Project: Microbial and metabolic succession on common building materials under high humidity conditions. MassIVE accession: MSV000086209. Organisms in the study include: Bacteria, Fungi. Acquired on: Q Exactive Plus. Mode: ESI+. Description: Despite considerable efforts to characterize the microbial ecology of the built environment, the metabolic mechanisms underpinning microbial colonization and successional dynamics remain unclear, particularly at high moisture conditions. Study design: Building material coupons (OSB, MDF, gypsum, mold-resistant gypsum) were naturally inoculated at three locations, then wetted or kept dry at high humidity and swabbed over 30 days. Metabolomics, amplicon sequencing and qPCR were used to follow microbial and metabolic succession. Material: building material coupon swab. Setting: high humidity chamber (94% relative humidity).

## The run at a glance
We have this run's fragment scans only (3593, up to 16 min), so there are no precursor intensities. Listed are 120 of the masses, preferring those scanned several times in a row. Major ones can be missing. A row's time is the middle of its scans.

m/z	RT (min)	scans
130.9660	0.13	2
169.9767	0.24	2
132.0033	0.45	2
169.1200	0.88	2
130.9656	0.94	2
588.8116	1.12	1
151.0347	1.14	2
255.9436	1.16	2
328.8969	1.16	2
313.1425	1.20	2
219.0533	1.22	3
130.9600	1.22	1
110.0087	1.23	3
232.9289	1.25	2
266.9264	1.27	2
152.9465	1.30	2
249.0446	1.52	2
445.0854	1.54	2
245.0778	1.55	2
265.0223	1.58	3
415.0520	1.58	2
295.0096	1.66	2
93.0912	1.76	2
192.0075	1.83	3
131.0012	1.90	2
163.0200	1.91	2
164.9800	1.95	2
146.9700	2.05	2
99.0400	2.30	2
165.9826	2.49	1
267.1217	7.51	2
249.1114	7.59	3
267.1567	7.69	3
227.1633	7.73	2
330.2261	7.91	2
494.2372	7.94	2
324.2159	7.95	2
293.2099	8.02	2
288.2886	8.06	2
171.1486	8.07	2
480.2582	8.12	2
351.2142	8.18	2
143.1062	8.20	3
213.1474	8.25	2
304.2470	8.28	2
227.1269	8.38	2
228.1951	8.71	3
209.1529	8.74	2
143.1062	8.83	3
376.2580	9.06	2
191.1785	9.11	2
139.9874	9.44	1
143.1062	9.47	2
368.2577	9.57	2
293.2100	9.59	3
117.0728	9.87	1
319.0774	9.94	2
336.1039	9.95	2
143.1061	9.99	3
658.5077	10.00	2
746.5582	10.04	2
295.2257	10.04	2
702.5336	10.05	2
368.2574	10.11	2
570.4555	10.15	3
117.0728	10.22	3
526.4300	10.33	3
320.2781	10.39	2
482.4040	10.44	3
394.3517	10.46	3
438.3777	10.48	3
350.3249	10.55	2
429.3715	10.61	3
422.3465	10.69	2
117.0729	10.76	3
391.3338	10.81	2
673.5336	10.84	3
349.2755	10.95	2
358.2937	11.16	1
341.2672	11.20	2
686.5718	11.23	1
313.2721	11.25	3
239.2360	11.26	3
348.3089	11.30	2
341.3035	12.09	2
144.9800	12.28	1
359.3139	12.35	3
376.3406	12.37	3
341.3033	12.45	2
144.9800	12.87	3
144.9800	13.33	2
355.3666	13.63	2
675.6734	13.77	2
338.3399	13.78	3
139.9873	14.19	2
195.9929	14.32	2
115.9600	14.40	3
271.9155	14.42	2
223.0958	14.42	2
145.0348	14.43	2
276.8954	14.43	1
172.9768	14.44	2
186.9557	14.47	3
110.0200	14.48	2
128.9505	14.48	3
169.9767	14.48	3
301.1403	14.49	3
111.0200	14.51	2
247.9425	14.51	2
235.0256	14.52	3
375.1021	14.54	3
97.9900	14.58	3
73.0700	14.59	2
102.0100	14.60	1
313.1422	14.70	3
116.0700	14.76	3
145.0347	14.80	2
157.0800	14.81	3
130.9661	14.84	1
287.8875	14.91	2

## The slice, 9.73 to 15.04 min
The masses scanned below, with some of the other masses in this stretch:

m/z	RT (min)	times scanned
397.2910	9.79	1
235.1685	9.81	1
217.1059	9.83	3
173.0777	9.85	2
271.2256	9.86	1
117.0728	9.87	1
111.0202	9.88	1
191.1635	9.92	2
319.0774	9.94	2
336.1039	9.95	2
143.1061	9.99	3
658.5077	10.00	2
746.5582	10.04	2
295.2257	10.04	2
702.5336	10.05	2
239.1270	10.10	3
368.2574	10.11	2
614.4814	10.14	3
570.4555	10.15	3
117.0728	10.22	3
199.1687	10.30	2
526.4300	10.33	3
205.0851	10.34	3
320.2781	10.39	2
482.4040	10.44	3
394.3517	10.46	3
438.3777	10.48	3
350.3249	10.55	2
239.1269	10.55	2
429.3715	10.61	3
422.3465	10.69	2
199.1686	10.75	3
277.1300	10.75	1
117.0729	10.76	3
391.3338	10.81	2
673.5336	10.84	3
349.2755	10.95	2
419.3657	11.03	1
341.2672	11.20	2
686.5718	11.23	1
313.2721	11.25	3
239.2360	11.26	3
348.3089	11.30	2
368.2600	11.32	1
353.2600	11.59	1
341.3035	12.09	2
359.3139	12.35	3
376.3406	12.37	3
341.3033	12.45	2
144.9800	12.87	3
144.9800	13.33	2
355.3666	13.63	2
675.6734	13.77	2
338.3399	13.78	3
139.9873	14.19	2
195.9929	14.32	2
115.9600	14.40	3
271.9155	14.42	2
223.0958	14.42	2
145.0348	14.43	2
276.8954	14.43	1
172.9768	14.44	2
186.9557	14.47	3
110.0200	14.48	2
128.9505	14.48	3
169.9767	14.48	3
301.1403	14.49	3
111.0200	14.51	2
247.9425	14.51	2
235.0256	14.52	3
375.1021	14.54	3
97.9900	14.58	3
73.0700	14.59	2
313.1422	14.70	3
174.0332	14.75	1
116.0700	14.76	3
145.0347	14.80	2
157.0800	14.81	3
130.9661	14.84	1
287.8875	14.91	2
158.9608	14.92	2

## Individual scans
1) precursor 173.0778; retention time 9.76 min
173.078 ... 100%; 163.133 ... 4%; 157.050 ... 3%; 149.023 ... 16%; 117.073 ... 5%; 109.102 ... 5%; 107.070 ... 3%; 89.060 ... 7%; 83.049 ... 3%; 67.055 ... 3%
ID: Best ion formula, uncertain: C6H14NaO4+. This scan alone may not settle the call.

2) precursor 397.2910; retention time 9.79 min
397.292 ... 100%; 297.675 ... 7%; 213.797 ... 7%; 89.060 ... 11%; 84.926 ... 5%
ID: Composition C21H42NaO5+; not identified further. Another ion of the same compound would help confirm this.

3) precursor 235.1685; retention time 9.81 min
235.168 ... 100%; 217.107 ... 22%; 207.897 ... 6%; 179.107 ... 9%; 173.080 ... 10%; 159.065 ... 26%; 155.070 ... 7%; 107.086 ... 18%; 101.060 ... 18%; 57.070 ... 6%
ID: Ion C15H23O2+, likely [M+H]+ of C15H22O2; structure open.

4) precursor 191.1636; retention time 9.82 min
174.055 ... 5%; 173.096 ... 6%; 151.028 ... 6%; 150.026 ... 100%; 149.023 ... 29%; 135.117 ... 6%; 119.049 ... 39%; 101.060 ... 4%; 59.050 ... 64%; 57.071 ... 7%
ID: Best ion formula, uncertain: C10H23O3+.

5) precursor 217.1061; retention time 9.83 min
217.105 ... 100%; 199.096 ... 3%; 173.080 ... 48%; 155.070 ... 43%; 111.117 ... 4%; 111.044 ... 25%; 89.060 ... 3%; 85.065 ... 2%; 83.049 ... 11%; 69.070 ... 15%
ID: Formula candidates: C10H17O5+, score 0.75. Top candidate: [M+H]+ of C10H16O5. If C10H17O5+: fragment formulas: 199.096 C10H15O4+, 173.080 C8H13O4+, 155.070 C8H11O3+, 111.117 C8H15+, 111.044 C6H7O2+, 89.060 C4H9O2+, 85.065 C5H9O+, 83.049 C5H7O+, 69.070 C5H9+.

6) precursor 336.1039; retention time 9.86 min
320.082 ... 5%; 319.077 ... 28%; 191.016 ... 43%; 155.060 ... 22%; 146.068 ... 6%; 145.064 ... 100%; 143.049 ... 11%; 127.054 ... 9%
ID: Best ion formula, uncertain: C20H18NO2S+. Estimated probability 0.61.
Structure candidates for C20H14O2S [M+NH4]+, most likely first:
  1-naphthalen-1-ylsulfonylnaphthalene, O=S(=O)(c1cccc2ccccc12)c1cccc2ccccc12 (21%)
  2-naphthalen-2-ylsulfonylnaphthalene, O=S(=O)(c1ccc2ccccc2c1)c1ccc2ccccc2c1 (11%)
  2-naphthalen-1-ylsulfonylnaphthalene, O=S(=O)(c1ccc2ccccc2c1)c1cccc2ccccc12 (6%)
  not listed (62%)
Annotated peaks:
  127.054 C10H7+
  143.049 C10H7O+
  145.064 C10H9O+
  191.016 C10H7O2S+
  319.077 C20H15O2S+

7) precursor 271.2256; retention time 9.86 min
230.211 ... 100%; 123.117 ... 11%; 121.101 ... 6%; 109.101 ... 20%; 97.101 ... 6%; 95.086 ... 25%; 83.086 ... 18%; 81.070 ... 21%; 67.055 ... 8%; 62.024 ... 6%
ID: Ion C16H31O3+, likely [M+H]+ of C16H30O3; structure open. Much of the strong signal is not assigned to this ion.

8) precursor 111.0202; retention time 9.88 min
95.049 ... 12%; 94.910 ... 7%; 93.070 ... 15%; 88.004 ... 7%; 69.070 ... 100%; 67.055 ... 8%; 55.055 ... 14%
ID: Best ion formula, uncertain: C4H8KO+. Another ion of the same compound would help confirm this.

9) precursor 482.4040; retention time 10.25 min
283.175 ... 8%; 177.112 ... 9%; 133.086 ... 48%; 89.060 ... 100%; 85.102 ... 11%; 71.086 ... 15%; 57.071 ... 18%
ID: Ion C25H56NO7+, likely [M+NH4]+ of C25H52O7; structure open. Estimated probability 0.98.
Annotated peaks:
  57.071 C4H9+
  71.086 C5H11+
  85.102 C6H13+
  283.175 C12H27O7+

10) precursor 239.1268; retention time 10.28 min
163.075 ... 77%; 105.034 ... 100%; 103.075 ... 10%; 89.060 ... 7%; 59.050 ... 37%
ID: Ion C13H19O4+, likely [M+H]+ of C13H18O4; structure open. Estimated probability 0.99.
Structure candidates for C13H18O4 [M+H]+, most likely first:
  2-[2-(2-methoxyethoxy)ethoxy]-1-phenylethanone, COCCOCCOCC(=O)c1ccccc1 (14%)
  1-(2-hydroxypropoxy)propan-2-yl benzoate, CC(O)COCC(C)OC(=O)c1ccccc1 (9%)
  not listed (77%)
Annotated peaks:
  59.050 C3H7O+
  89.060 C4H9O2+
  103.075 C5H11O2+
  105.034 C7H5O+
  163.075 C10H11O2+

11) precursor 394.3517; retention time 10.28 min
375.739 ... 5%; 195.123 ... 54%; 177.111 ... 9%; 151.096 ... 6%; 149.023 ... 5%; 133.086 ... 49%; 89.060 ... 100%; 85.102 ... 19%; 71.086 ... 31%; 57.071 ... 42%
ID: Ion C21H48NO5+, likely [M+NH4]+ of C21H44O5; structure open. Estimated probability 0.97.
Annotated peaks:
  57.071 C4H9+
  71.086 C5H11+
  85.102 C6H13+
  151.096 C6H15O4+
  195.123 C8H19O5+

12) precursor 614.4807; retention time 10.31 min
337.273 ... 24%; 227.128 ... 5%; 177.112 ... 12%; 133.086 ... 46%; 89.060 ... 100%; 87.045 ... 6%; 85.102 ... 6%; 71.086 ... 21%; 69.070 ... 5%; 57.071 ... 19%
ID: Best ion formula, uncertain: C31H68NO10+. Estimated probability 0.61.
Structure candidates for C31H64O10 [M+NH4]+, most likely first:
  CCCCCCCCCCCCCOCCOCCOCCOCCOCCOCCOCCOCCOCCO (35%)
  not listed (65%)
Annotated peaks:
  57.071 C4H9+
  69.070 C5H9+
  71.086 C5H11+
  85.102 C6H13+
  87.045 C4H7O2+
  89.060 C4H9O2+
  133.086 C6H13O3+
  177.112 C8H17O4+
  227.128 C12H19O4+
  337.273 C21H37O3+

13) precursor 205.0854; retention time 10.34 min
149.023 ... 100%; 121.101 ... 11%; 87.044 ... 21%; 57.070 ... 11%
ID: Composition C12H13O3+; not identified further. Estimated probability 1.00.
Annotated peaks:
  57.070 C4H9+
  87.044 C4H7O2+
  121.101 C9H13+
  149.023 C8H5O3+

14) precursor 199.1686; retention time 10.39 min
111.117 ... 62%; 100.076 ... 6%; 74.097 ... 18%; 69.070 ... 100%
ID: Composition C12H23O2+; not identified further. Estimated probability 1.00.
Structure candidates for C12H24O3 [M+H-H2O]+, most likely first:
  CC(C)C(=O)OCC(C)(C)C(O)C(C)C (11%)
  not listed (89%)
Annotated peaks:
  69.070 C5H9+
  111.117 C8H15+

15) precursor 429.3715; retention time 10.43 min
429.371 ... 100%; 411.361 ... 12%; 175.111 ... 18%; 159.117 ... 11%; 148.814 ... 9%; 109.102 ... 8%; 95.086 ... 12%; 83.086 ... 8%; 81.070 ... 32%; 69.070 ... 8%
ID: Composition C29H49O2+; not identified further. Estimated probability 0.99. Class: Steroids and steroid derivatives.
Annotated peaks:
  69.070 C5H9+
  81.070 C6H9+
  83.086 C6H11+
  95.086 C7H11+
  109.102 C8H13+
  159.117 C12H15+
  175.111 C12H15O+
  411.361 C29H47O+
  429.371 precursor

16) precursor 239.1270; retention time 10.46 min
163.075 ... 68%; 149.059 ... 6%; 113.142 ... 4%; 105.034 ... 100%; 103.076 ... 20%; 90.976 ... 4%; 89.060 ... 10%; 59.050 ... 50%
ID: Ion C13H19O4+, likely [M+H]+ of C13H18O4; structure open. Estimated probability 0.98.
Structure candidates for C13H18O4 [M+H]+, most likely first:
  2-[2-(2-methoxyethoxy)ethoxy]-1-phenylethanone, COCCOCCOCC(=O)c1ccccc1 (14%)
  1-(2-hydroxypropoxy)propan-2-yl benzoate, CC(O)COCC(C)OC(=O)c1ccccc1 (9%)
  not listed (77%)
Annotated peaks:
  59.050 C3H7O+
  89.060 C4H9O2+
  103.076 C5H11O2+
  105.034 C7H5O+
  149.059 C9H9O2+
  163.075 C10H11O2+

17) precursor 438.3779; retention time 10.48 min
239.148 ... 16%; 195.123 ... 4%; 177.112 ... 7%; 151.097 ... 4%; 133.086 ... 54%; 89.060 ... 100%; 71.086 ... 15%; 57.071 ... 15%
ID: Ion C23H52NO6+, likely [M+NH4]+ of C23H48O6; structure open. Estimated probability 0.96.
Annotated peaks:
  57.071 C4H9+
  71.086 C5H11+
  151.097 C6H15O4+
  195.123 C8H19O5+
  239.148 C10H23O6+

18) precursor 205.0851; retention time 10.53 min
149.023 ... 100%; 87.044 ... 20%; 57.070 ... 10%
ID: Composition C12H13O3+; not identified further. Estimated probability 1.00.
Annotated peaks:
  57.070 C4H9+
  87.044 C4H7O2+
  149.023 C8H5O3+

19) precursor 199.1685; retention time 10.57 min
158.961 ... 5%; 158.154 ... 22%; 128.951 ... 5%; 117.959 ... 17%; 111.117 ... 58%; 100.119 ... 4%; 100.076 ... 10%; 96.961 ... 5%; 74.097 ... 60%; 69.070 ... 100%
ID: Ion C12H23O2+, likely [M+H]+ of C12H22O2; structure open. Estimated probability 0.96.
Annotated peaks:
  69.070 C5H9+
  111.117 C8H15+

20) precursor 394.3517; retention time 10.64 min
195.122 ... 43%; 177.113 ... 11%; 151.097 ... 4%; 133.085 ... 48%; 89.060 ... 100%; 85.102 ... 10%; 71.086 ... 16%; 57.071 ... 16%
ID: Ion C21H48NO5+, likely [M+NH4]+ of C21H44O5; structure open. Estimated probability 0.97. Class: Organooxygen compounds.
Annotated peaks:
  57.071 C4H9+
  71.086 C5H11+
  85.102 C6H13+
  151.097 C6H15O4+
  195.122 C8H19O5+

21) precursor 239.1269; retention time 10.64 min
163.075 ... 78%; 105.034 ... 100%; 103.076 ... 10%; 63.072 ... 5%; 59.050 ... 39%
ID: Ion C13H19O4+, likely [M+H]+ of C13H18O4; structure open. Estimated probability 0.99.
Structure candidates for C13H18O4 [M+H]+, most likely first:
  2-[2-(2-methoxyethoxy)ethoxy]-1-phenylethanone, COCCOCCOCC(=O)c1ccccc1 (14%)
  1-(2-hydroxypropoxy)propan-2-yl benzoate, CC(O)COCC(C)OC(=O)c1ccccc1 (9%)
  not listed (77%)
Annotated peaks:
  59.050 C3H7O+
  103.076 C5H11O2+
  105.034 C7H5O+
  163.075 C10H11O2+

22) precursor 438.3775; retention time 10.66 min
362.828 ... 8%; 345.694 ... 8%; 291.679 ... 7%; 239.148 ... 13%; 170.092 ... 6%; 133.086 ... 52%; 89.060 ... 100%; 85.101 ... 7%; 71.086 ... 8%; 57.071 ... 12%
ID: Ion C23H52NO6+, likely [M+NH4]+ of C23H48O6; structure open. Estimated probability 0.93. Class: Organooxygen compounds.
Annotated peaks:
  57.071 C4H9+
  71.086 C5H11+
  85.101 C6H13+
  239.148 C10H23O6+

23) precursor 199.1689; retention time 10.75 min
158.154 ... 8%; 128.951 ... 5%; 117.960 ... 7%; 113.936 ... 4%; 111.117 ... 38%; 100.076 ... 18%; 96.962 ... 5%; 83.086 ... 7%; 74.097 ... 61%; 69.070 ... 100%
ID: Ion C12H23O2+, likely [M+H]+ of C12H22O2; structure open. Estimated probability 0.96.
Annotated peaks:
  69.070 C5H9+
  83.086 C6H11+
  111.117 C8H15+

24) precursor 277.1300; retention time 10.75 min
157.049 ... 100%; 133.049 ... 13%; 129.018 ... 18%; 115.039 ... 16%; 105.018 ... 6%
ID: [M+H]+ of C12H20O7: Triethyl citrate, CCOC(=O)CC(O)(CC(=O)OCC)C(=O)OCC. Estimated probability 0.94. Class: Carboxylic acids and derivatives.
Structure candidates for C12H20O7 [M+H]+, most likely first:
  Triethyl citrate, CCOC(=O)CC(O)(CC(=O)OCC)C(=O)OCC (94%)
  not listed (6%)
Annotated peaks:
  105.018 C3H5O4+
  115.039 C5H7O3+
  129.018 C5H5O4+
  133.049 C5H9O4+
  157.049 C7H9O4+

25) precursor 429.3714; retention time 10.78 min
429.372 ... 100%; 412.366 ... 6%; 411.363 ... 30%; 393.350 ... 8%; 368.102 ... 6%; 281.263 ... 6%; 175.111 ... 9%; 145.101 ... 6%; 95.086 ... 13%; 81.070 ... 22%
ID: Composition C29H49O2+; not identified further. Estimated probability 0.98.
Annotated peaks:
  81.070 C6H9+
  95.086 C7H11+
  145.101 C11H13+
  175.111 C12H15O+
  393.350 C29H45+
  411.363 C29H47O+
  429.372 precursor

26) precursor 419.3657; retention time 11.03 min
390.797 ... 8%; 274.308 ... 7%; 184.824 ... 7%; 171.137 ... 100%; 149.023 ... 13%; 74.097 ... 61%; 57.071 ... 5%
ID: By mass alone: 74.097 C4H12N+, 57.071 C4H9+. Formula candidates: C23H51N2O2S+, score 0.09.

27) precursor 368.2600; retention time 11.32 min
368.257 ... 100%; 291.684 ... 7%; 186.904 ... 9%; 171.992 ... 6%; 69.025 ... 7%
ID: Best ion formula, uncertain: C24H34NO2+. This scan alone may not settle the call.

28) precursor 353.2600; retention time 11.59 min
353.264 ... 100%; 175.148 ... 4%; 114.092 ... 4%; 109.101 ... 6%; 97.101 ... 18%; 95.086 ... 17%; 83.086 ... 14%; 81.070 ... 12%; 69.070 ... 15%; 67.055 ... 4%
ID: By mass alone: 109.101 C8H13+, 97.101 C7H13+, 95.086 C7H11+, 83.086 C6H11+, 81.070 C6H9+, 69.070 C5H9+, 67.055 C5H7+. Formula candidates: C23H33N2O+, score 0.09.

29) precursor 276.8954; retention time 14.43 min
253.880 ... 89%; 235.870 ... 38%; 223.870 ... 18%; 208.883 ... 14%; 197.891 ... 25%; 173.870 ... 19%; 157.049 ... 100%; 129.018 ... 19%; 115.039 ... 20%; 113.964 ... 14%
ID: Unassigned.

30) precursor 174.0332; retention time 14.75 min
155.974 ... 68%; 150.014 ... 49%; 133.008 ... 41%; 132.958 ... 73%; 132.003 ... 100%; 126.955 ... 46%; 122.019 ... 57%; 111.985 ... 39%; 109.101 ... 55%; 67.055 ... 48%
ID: By mass alone: 67.055 C5H7+.

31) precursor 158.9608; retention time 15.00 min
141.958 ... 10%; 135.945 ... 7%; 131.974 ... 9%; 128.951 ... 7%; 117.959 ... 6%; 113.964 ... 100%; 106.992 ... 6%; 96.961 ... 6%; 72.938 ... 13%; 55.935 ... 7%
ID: Reads as inorganic or metal-containing ion. Estimated probability 0.80.

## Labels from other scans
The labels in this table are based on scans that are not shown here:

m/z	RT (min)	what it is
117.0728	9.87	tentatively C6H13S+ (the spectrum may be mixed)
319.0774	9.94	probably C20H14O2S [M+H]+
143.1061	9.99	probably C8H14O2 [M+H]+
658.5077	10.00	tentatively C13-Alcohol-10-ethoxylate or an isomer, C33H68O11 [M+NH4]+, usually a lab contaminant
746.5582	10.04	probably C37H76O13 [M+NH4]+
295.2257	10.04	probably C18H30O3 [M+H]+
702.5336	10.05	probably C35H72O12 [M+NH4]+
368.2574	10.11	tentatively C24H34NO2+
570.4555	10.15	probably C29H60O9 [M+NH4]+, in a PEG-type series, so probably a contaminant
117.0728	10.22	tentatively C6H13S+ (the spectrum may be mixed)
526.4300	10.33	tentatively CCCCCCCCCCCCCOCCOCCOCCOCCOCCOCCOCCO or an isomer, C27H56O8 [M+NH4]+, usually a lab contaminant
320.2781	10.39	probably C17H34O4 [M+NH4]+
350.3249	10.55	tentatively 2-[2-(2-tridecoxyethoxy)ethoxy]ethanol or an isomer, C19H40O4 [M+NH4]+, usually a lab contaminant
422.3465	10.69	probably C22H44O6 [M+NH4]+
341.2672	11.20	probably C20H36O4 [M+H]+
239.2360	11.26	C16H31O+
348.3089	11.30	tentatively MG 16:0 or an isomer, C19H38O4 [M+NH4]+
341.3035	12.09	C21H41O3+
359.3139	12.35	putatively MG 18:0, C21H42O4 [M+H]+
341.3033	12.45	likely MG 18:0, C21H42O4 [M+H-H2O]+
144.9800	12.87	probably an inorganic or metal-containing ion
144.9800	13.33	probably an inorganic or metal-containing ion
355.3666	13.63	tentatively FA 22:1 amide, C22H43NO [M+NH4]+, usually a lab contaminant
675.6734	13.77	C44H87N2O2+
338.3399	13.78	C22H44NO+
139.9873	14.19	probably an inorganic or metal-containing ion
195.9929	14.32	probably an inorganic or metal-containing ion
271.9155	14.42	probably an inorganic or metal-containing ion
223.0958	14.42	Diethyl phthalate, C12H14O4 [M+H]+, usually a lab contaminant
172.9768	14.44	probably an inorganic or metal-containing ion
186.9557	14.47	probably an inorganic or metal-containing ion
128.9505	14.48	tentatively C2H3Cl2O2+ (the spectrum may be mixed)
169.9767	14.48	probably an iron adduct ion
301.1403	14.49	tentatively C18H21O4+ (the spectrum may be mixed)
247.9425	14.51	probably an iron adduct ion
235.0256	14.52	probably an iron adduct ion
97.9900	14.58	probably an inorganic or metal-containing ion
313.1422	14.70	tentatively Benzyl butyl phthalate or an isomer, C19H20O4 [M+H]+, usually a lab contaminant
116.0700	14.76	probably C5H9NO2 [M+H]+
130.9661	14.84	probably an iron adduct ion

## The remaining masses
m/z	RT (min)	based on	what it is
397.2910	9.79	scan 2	probably C21H42NaO5+
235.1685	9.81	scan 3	probably C15H22O2 [M+H]+
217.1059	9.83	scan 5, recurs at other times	unassigned (perhaps background, or a peak's tail)
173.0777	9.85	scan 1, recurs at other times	tentatively C6H14NaO4+ (perhaps background, or a peak's tail)
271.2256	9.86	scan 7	probably C16H30O3 [M+H]+ (the spectrum may be mixed)
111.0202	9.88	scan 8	tentatively C4H8KO+
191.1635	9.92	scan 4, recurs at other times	tentatively C10H23O3+ (perhaps background, or a peak's tail)
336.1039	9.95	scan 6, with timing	probably [M+NH4]+ of the molecule that gives 319.0774 (C20H14O2S)
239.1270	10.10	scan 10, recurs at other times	probably C13H18O4 [M+H]+ (perhaps background, or a peak's tail)
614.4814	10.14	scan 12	tentatively C31H68NO10+
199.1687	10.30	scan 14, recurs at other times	C12H23O2+ (perhaps background, or a peak's tail)
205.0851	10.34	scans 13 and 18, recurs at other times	C12H13O3+ (perhaps background, or a peak's tail)
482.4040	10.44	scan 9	probably C25H52O7 [M+NH4]+, in a PEG-type series, so probably a contaminant
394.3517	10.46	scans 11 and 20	probably C21H44O5 [M+NH4]+, in a PEG-type series, so probably a contaminant
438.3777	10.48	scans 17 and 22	probably C23H48O6 [M+NH4]+, in a PEG-type series, so probably a contaminant
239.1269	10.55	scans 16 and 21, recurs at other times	probably C13H18O4 [M+H]+ (perhaps background, or a peak's tail)
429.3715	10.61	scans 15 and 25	C29H49O2+
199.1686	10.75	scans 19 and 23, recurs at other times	probably C12H22O2 [M+H]+ (perhaps background, or a peak's tail)
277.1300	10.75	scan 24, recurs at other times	Triethyl citrate, C12H20O7 [M+H]+, usually a lab contaminant (perhaps background, or a peak's tail)
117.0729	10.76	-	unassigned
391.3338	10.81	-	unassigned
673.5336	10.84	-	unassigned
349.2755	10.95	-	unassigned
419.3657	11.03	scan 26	unassigned
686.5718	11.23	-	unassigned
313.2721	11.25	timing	probably [M+H-H2O]+ of the molecule that gives 348.3089 (tentatively MG 16:0 or an isomer)
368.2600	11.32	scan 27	tentatively C24H34NO2+
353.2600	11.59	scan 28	unassigned
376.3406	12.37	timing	probably [M+NH4]+ of the molecule that gives 359.3139 (putatively MG 18:0)
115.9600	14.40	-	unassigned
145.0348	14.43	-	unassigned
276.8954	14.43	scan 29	unassigned
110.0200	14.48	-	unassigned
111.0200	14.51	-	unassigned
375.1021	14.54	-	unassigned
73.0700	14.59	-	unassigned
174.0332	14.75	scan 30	unassigned
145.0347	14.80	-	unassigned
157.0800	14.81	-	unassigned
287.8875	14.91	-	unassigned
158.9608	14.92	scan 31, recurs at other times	probably an inorganic or metal-containing ion (perhaps background, or a peak's tail)

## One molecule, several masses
- At 9.94 min, 2 masses probably come from one molecule, C20H14O2S: 319.0774 [M+H]+ and 336.1039 [M+NH4]+.
- At 11.30 min, 2 masses probably come from one molecule, tentatively MG 16:0 or an isomer (C19H38O4): 348.3089 [M+NH4]+ and 313.2721 [M+H-H2O]+.
- At 12.35 min, 2 masses probably come from one molecule, putatively MG 18:0 (C21H42O4): 359.3139 [M+H]+ and 376.3406 [M+NH4]+.